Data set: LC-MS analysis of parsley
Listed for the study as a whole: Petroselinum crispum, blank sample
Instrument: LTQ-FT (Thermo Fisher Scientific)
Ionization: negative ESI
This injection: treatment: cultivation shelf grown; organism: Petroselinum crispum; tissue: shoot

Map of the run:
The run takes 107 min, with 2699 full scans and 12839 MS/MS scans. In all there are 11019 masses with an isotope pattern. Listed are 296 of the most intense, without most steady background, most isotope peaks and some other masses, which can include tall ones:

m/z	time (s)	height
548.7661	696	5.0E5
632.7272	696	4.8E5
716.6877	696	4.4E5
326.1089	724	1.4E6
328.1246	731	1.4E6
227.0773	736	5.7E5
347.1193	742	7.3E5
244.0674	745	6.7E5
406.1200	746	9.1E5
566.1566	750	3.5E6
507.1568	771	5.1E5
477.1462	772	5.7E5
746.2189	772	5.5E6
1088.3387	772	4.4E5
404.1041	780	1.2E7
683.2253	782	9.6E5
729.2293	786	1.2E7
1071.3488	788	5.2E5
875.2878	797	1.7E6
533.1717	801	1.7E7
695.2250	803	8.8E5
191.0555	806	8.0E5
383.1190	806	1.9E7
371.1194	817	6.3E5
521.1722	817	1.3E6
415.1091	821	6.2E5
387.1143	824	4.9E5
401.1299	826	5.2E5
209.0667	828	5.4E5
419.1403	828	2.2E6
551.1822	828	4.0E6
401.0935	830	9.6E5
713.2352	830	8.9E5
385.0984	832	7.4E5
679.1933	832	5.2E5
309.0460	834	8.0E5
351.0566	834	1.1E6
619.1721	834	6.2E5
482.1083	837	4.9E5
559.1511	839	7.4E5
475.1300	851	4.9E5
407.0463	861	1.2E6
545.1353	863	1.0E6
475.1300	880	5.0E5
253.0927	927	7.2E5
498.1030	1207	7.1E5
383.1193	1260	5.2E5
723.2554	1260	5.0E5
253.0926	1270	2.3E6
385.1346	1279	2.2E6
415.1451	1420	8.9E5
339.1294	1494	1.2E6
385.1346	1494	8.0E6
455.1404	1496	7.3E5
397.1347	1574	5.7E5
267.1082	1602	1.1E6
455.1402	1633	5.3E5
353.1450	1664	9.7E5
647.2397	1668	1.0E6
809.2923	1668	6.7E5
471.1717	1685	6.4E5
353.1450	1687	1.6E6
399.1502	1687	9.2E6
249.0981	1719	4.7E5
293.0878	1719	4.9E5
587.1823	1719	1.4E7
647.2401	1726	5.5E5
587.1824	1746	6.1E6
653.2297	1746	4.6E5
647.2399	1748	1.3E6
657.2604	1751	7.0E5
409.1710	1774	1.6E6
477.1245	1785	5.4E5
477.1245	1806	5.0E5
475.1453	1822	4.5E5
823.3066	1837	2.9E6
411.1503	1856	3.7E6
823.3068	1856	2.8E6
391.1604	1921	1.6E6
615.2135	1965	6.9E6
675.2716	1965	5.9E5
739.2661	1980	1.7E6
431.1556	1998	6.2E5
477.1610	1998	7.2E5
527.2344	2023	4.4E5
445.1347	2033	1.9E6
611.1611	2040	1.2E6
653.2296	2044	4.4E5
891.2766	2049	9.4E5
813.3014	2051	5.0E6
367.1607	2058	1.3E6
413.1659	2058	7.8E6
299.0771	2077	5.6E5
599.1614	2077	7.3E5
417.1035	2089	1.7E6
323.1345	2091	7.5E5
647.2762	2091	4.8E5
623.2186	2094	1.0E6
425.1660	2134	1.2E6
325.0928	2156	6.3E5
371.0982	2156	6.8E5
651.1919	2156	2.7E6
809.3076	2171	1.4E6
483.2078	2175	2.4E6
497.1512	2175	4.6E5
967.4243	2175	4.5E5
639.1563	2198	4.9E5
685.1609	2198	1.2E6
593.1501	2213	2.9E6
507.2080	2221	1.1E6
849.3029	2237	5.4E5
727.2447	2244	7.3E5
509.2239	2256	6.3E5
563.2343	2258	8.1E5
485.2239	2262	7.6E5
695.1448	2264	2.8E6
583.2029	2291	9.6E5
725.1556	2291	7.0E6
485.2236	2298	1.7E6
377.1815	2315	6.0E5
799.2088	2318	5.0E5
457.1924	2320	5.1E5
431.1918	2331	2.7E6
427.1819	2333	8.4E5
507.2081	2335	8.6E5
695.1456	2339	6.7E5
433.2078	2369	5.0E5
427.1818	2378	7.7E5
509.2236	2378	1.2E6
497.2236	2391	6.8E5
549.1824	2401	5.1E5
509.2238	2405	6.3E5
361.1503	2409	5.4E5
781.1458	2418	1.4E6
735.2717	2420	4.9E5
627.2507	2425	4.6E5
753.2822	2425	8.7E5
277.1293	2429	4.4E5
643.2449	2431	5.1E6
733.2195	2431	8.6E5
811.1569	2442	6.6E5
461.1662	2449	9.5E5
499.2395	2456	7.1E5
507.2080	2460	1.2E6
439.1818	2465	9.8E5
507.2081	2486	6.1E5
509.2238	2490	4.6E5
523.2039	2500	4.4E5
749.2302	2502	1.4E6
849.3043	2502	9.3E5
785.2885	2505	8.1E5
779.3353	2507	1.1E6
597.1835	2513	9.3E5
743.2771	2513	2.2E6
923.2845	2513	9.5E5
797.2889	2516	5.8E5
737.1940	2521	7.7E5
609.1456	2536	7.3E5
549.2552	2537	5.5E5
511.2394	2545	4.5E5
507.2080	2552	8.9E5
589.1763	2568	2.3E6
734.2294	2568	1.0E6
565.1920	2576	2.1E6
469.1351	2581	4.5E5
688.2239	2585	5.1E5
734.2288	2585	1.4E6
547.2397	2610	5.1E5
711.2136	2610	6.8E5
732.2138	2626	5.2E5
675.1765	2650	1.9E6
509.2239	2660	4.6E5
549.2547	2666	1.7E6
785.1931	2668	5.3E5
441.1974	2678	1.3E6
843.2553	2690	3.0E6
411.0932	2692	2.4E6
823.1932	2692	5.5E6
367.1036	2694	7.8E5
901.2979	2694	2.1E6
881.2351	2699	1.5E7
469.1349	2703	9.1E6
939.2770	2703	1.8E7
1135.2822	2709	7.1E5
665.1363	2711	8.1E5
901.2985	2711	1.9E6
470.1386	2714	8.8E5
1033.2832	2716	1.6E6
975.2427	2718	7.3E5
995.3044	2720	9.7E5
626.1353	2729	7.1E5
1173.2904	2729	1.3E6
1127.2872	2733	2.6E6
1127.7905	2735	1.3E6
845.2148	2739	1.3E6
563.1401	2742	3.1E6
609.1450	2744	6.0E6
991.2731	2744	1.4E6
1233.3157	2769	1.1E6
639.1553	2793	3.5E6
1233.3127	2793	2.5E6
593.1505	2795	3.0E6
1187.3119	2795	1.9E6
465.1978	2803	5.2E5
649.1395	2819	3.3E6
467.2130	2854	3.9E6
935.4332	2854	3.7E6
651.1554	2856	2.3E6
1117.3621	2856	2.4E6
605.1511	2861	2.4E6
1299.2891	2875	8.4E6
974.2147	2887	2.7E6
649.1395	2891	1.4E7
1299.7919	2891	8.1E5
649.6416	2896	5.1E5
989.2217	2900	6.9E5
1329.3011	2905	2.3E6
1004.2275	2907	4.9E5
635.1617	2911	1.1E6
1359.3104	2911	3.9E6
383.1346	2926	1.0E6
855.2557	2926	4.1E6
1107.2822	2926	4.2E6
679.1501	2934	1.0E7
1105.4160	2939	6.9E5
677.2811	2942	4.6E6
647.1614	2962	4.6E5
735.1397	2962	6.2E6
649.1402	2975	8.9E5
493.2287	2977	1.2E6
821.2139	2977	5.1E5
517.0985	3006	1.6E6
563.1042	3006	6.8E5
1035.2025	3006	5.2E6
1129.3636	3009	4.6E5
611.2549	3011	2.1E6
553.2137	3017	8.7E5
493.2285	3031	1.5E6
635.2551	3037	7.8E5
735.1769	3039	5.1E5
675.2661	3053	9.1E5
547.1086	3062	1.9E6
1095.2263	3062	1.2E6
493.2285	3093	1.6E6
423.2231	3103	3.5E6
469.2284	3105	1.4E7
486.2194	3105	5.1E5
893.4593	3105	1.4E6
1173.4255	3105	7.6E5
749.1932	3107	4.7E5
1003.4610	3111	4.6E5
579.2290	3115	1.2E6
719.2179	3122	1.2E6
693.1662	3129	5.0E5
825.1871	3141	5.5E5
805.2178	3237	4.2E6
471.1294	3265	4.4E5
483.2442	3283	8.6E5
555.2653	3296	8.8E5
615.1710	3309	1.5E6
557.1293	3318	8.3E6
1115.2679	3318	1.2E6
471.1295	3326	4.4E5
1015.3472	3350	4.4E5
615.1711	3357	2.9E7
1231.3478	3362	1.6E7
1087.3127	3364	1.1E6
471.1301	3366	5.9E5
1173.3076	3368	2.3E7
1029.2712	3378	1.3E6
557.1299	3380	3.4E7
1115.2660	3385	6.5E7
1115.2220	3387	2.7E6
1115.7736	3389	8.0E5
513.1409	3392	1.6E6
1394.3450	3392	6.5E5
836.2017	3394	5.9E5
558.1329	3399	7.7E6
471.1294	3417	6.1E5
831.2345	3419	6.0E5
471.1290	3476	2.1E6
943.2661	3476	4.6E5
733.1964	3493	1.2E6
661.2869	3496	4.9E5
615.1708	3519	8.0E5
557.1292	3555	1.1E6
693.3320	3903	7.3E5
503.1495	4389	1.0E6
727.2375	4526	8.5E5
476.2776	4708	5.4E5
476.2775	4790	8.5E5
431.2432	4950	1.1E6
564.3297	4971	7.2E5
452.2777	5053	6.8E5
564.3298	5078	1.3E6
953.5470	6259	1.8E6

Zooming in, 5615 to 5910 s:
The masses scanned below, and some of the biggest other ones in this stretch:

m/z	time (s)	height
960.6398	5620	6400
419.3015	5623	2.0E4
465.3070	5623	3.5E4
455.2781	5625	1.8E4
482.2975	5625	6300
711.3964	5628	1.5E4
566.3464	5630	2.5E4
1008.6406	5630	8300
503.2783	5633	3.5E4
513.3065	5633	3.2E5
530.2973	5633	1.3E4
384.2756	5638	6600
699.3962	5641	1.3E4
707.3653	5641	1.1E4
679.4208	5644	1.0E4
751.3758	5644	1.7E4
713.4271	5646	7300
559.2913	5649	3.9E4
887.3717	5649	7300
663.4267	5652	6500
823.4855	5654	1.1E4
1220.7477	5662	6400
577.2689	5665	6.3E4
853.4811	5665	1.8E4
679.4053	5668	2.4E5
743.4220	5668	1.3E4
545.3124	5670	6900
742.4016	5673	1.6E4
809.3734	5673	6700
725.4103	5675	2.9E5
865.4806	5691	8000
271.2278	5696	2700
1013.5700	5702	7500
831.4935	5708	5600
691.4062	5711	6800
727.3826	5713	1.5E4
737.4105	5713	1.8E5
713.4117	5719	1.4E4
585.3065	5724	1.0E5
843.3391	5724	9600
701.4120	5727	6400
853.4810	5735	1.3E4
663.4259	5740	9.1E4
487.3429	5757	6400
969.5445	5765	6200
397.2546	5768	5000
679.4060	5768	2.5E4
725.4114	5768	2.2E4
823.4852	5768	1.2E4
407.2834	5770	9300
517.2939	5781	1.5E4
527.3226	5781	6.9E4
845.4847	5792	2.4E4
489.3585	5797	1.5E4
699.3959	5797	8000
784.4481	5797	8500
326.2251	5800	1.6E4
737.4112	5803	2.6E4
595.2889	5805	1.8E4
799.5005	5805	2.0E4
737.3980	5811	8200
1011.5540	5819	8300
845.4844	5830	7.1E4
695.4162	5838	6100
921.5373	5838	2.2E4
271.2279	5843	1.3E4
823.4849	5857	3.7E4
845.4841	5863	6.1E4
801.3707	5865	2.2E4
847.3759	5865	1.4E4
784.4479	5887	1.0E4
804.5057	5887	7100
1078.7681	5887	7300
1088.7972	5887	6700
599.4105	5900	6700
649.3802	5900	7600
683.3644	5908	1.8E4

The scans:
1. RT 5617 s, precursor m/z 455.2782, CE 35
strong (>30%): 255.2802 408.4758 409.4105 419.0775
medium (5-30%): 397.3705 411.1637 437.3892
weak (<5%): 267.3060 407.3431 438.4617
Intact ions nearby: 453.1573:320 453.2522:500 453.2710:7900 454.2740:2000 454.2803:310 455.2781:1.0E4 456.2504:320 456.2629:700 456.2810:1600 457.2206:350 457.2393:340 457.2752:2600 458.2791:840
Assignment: Best ion formula, uncertain: C22H44ClO7-. Another ion of the same compound would help confirm this. Much of the strong signal is not assigned to this ion.

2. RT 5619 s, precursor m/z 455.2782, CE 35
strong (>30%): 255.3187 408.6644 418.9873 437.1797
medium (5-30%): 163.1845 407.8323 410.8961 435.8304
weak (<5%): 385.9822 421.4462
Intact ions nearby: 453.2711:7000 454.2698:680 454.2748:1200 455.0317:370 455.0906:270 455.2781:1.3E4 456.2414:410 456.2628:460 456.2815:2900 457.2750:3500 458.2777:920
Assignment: Best ion formula, uncertain: C22H44ClO7-. Another ion of the same compound would help confirm this. Much of the strong signal is not assigned to this ion.

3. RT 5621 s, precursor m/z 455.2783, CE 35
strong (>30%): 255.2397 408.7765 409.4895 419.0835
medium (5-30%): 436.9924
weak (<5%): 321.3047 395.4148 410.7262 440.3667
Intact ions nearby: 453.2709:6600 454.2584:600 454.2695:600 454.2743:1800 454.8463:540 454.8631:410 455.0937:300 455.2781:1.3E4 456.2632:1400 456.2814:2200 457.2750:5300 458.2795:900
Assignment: Best ion formula, uncertain: C22H44ClO7-. Another ion of the same compound would help confirm this. Much of the strong signal is not assigned to this ion.

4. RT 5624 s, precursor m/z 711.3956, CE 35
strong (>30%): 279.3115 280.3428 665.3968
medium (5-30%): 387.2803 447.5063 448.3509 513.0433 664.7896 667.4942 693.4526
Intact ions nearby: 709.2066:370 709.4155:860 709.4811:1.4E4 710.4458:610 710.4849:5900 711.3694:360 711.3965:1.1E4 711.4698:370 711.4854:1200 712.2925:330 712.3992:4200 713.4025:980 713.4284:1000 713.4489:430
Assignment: Best ion formula, uncertain: C37H59O13-. Much of the strong signal is not assigned to this ion.

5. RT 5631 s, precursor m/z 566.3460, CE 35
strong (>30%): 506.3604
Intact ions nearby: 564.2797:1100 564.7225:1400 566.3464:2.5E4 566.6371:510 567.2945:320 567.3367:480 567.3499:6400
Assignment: Best ion formula, uncertain: C27H53NO9P-. (p = 0.88)

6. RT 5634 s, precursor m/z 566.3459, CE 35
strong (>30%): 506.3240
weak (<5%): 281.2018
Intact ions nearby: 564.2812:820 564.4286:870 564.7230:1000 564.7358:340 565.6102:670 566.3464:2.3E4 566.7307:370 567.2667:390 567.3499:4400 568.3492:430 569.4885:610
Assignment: Best ion formula, uncertain: C27H53NO9P-. (p = 0.59).
Fragment ions:
  m/z 506.3240 C25H49NO7P- (C2H4O2 lost)

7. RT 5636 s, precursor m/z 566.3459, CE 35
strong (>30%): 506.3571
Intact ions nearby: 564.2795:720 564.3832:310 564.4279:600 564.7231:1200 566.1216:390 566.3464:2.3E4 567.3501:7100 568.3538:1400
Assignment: Best ion formula, uncertain: C27H53NO9P-. This scan alone may not settle the call.

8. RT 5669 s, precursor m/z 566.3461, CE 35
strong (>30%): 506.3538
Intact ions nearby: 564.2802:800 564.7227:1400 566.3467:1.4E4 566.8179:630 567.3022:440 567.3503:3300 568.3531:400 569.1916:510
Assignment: Best ion formula, uncertain: C27H53NO9P-. This scan alone may not settle the call. Much of the strong signal is not assigned to this ion.

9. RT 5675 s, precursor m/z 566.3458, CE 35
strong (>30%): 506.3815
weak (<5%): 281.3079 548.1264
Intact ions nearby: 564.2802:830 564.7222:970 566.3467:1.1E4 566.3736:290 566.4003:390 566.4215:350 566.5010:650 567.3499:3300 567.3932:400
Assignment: Best ion formula, uncertain: C27H53NO9P-. This scan alone may not settle the call. Much of the strong signal is not assigned to this ion.

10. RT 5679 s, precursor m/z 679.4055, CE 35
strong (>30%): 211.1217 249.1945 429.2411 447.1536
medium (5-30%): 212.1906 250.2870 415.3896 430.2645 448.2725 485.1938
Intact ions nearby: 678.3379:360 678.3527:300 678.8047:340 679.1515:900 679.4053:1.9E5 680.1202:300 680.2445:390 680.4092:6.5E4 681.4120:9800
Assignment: Best ion formula, uncertain: C37H59O11-. Another ion of the same compound would help confirm this. Much of the strong signal is not assigned to this ion.

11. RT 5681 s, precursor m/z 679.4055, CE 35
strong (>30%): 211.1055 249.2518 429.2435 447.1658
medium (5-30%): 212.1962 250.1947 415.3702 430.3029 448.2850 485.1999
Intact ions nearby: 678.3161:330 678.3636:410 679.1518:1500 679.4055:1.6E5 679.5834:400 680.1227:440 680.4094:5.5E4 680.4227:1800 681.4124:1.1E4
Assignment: Best ion formula, uncertain: C37H59O11-. Another ion of the same compound would help confirm this. Much of the strong signal is not assigned to this ion.

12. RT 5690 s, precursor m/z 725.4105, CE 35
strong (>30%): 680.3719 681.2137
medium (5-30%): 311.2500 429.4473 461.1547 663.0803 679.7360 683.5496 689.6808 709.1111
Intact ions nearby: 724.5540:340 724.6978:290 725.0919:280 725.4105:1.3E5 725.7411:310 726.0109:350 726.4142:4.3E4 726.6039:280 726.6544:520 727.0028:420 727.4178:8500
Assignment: Best ion formula, uncertain: C38H61O13-. This scan alone may not settle the call. Much of the strong signal is not assigned to this ion.

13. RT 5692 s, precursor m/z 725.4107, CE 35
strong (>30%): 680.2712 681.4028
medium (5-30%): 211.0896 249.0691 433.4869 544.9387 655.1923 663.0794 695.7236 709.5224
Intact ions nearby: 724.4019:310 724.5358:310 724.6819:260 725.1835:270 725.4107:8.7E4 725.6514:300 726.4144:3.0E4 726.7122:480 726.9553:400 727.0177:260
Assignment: Best ion formula, uncertain: C38H61O13-. This scan alone may not settle the call. Much of the strong signal is not assigned to this ion.

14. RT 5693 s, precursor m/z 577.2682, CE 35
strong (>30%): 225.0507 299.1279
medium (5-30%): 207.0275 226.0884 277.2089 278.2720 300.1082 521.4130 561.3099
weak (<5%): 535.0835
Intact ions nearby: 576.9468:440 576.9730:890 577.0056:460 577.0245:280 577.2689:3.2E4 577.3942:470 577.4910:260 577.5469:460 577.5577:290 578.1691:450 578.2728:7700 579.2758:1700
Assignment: Candidate ion formulas, none certain: C34H39F2N2O2S- 0.34. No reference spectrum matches.

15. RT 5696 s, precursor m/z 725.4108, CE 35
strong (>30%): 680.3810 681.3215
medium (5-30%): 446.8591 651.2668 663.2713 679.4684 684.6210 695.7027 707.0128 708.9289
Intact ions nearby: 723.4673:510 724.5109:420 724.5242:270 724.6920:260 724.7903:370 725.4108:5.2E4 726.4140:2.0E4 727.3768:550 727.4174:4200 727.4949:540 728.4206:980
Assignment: Best ion formula, uncertain: C38H61O13-. This scan alone may not settle the call. Much of the strong signal is not assigned to this ion.

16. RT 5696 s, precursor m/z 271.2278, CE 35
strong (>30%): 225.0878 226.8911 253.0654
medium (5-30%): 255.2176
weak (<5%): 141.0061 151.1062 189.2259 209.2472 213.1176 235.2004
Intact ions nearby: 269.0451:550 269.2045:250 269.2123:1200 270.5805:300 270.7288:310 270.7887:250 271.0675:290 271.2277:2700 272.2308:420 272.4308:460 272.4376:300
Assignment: Best ion formula, uncertain: C16H31O3-. Much of the strong signal is not assigned to this ion.

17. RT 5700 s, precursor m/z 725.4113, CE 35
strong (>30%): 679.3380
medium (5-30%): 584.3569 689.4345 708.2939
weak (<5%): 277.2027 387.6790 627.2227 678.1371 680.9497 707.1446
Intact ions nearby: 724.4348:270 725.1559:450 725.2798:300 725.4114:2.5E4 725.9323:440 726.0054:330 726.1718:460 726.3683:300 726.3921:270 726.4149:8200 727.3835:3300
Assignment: Best ion formula, uncertain: C38H61O13-. This scan alone may not settle the call. Much of the strong signal is not assigned to this ion.

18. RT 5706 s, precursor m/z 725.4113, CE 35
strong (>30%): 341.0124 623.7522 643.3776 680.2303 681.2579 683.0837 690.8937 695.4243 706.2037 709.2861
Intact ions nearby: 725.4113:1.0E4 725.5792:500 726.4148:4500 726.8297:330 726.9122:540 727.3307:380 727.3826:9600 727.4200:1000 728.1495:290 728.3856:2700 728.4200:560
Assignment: Best ion formula, uncertain: C38H61O13-. Much of the strong signal is not assigned to this ion.

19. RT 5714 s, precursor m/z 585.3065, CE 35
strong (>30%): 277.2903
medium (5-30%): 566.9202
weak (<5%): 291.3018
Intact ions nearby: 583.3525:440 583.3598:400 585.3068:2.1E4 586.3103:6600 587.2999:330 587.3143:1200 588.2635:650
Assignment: Candidate ion formulas, none certain: C33H45O9- 0.68; C26H50O12P- 0.17. Top candidate: [M-H]- of C33H46O9. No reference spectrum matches.

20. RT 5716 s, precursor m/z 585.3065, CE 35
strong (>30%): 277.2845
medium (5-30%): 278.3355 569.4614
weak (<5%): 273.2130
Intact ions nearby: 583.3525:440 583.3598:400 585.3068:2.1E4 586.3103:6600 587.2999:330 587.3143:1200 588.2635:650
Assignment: Best ion formula, uncertain: C33H45O9-. This scan alone may not settle the call. Much of the strong signal is not assigned to this ion.

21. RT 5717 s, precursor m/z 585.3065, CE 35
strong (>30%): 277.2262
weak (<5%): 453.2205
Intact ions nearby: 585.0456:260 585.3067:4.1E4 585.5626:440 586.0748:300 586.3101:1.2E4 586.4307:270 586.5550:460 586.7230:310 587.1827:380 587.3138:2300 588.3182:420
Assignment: Best ion formula, uncertain: C33H45O9-. This scan alone may not settle the call. Much of the strong signal is not assigned to this ion.

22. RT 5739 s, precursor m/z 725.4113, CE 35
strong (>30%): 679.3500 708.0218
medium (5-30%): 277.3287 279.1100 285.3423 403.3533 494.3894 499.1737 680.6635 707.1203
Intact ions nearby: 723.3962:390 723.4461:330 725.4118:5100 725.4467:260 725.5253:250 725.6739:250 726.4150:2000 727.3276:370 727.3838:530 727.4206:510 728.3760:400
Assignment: Best ion formula, uncertain: C38H61O13-. This scan alone may not settle the call. Much of the strong signal is not assigned to this ion.

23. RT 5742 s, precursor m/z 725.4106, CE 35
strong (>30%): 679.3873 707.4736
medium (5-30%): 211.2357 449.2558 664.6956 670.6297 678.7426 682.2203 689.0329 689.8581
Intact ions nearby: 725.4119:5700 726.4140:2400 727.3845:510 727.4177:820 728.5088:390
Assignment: Best ion formula, uncertain: C38H61O13-. This scan alone may not settle the call. Much of the strong signal is not assigned to this ion.

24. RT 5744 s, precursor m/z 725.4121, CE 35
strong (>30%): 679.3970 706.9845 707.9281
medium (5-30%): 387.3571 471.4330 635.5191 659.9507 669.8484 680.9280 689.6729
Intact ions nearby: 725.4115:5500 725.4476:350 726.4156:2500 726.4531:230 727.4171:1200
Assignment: Best ion formula, uncertain: C38H61O13-. Much of the strong signal is not assigned to this ion.

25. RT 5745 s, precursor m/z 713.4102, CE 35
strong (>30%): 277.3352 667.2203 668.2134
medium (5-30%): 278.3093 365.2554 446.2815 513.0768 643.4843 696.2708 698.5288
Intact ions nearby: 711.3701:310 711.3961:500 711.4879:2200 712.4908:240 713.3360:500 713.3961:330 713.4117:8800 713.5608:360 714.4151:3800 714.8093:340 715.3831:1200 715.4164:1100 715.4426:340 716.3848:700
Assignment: Best ion formula, uncertain: C37H61O13-. This scan alone may not settle the call. Much of the strong signal is not assigned to this ion.

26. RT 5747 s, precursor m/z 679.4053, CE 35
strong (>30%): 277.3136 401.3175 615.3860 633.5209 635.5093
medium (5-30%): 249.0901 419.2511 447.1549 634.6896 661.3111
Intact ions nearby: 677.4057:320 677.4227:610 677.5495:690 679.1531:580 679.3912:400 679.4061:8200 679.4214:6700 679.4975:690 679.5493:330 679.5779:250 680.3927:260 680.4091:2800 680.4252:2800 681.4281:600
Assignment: Best ion formula, uncertain: C37H59O11-. Another ion of the same compound would help confirm this. Much of the strong signal is not assigned to this ion. The spectrum may be mixed.

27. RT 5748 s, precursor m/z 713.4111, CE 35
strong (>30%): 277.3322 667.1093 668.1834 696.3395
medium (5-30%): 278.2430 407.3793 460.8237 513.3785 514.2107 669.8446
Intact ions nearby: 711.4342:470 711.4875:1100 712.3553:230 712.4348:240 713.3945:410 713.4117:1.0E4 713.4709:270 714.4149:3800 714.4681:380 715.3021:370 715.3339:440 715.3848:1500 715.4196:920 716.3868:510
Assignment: Best ion formula, uncertain: C37H61O13-. Much of the strong signal is not assigned to this ion.

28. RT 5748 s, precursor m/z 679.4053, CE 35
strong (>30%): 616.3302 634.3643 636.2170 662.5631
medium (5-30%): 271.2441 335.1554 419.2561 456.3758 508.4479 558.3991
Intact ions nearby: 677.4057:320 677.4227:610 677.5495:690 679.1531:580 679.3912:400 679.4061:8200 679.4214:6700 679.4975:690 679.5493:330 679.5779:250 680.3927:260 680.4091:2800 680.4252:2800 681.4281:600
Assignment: Best ion formula, uncertain: C37H59O11-. Another ion of the same compound would help confirm this. Much of the strong signal is not assigned to this ion. The spectrum may be mixed.

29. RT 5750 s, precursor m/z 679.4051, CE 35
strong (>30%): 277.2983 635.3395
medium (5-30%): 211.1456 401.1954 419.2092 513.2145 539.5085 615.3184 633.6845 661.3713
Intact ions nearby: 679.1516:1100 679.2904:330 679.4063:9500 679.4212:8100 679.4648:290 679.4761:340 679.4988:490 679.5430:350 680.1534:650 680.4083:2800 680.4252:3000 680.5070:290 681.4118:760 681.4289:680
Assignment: Best ion formula, uncertain: C37H59O11-. Another ion of the same compound would help confirm this. Much of the strong signal is not assigned to this ion. The spectrum may be mixed.

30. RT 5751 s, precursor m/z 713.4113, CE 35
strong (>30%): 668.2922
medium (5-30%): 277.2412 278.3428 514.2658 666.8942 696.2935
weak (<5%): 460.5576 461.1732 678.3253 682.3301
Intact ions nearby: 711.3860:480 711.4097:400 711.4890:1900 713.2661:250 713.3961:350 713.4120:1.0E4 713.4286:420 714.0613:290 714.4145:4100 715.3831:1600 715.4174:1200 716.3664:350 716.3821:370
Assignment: Best ion formula, uncertain: C37H61O13-. This scan alone may not settle the call. Much of the strong signal is not assigned to this ion.

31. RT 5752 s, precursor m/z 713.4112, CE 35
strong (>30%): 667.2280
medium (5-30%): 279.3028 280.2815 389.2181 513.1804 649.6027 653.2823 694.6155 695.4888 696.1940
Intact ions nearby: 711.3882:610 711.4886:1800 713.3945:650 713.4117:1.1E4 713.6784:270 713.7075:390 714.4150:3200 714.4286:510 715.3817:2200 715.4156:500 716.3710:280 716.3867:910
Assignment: Best ion formula, uncertain: C37H61O13-. This scan alone may not settle the call. Much of the strong signal is not assigned to this ion.

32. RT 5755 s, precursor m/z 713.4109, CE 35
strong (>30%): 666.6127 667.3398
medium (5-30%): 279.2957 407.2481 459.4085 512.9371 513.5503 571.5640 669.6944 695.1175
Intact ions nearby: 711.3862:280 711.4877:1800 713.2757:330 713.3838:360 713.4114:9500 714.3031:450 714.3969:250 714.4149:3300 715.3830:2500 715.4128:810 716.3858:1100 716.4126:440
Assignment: Best ion formula, uncertain: C37H61O13-. This scan alone may not settle the call. Much of the strong signal is not assigned to this ion.

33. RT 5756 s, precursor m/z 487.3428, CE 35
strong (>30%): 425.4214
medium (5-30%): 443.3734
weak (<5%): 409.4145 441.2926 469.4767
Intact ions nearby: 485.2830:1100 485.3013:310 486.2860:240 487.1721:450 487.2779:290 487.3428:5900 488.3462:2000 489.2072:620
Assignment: Best ion formula, uncertain: C30H47O5-. This scan alone may not settle the call. Much of the strong signal is not assigned to this ion.

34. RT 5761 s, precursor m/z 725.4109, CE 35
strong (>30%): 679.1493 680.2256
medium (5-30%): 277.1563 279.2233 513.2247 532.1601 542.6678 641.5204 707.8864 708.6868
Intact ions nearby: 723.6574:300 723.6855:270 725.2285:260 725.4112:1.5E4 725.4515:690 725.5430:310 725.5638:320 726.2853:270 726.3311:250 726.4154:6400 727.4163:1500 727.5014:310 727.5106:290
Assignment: Best ion formula, uncertain: C38H61O13-. This scan alone may not settle the call. Much of the strong signal is not assigned to this ion.

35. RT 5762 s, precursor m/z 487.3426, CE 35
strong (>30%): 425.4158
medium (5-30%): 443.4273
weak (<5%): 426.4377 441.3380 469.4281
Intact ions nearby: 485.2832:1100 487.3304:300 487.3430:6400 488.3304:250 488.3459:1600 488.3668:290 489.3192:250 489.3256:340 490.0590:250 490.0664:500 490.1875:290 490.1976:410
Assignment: Best ion formula, uncertain: C30H47O5-. This scan alone may not settle the call. Much of the strong signal is not assigned to this ion.

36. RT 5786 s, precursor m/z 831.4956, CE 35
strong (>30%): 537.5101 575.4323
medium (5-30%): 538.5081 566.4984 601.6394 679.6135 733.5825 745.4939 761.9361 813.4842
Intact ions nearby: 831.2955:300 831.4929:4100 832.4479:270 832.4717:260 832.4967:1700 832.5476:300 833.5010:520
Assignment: Mass differences fit H2O to 813.4842, C3H2O3 to 745.4939. No confident formula. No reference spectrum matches.

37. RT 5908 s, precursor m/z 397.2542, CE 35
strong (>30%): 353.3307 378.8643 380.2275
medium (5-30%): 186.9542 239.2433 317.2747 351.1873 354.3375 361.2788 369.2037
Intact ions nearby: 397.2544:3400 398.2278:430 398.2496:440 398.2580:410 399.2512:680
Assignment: Mass differences fit NH3 to 380.2275, HCl to 361.2788. No confident formula. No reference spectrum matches.

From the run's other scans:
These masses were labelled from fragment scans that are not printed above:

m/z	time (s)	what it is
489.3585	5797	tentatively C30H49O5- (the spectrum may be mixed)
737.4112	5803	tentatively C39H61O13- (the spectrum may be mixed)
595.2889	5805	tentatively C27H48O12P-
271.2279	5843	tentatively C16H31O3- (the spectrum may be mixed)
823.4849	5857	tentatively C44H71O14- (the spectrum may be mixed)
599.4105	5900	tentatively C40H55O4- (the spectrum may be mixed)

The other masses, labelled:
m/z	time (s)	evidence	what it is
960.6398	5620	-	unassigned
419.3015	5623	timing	probably [M-H]- of the molecule that gives 455.2781 (tentatively C22H44O7)
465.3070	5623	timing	probably [M+HCOO]- of the molecule that gives 455.2781 (tentatively C22H44O7)
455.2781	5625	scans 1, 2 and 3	tentatively C22H44ClO7- (the spectrum may be mixed), which with 419.3015, 465.3070 and 482.2975 fits [M+Cl]- of C22H44O7
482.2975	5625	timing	probably [M+NO3]- of the molecule that gives 455.2781 (tentatively C22H44O7)
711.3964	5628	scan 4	tentatively C37H59O13- (the spectrum may be mixed)
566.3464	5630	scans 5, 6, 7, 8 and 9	tentatively C27H53NO9P-
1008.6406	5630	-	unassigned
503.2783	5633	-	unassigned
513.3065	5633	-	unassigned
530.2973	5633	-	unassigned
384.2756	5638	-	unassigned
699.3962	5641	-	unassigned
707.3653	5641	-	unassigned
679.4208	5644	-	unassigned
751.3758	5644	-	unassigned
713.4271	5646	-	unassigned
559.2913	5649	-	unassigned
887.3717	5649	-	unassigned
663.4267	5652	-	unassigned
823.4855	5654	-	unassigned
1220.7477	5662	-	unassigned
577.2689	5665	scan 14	unassigned
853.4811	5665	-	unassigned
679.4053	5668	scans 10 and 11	tentatively C37H59O11- (the spectrum may be mixed)
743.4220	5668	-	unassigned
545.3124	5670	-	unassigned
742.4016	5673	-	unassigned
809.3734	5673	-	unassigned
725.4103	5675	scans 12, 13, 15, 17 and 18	tentatively C38H61O13- (the spectrum may be mixed)
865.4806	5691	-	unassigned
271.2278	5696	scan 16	tentatively C16H31O3- (the spectrum may be mixed)
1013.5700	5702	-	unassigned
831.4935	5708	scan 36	unassigned
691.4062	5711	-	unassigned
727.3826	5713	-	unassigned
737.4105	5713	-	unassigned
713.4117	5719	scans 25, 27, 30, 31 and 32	tentatively C37H61O13- (the spectrum may be mixed)
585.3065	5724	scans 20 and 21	tentatively C33H45O9- (the spectrum may be mixed)
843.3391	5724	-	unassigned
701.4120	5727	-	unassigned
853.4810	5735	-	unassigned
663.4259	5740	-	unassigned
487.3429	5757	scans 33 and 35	tentatively C30H47O5- (the spectrum may be mixed)
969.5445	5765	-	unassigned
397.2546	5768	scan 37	unassigned
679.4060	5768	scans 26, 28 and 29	tentatively C37H59O11- (the spectrum may be mixed)
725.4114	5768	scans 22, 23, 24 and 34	tentatively C38H61O13- (the spectrum may be mixed)
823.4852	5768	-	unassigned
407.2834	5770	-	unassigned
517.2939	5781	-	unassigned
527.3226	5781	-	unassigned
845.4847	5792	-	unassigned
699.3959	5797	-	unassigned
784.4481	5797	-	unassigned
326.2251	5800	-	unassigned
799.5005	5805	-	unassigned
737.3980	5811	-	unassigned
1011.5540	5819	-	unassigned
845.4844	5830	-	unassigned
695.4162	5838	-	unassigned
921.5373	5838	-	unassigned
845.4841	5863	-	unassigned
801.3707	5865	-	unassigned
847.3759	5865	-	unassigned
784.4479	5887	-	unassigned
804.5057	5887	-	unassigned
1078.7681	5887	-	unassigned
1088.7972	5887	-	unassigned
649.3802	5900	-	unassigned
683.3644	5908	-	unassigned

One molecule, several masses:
- At 5625 s, 4 masses probably come from one molecule, C22H44O7: 455.2781 [M+Cl]-, 419.3015 [M-H]-, 465.3070 [M+HCOO]- and 482.2975 [M+NO3]-.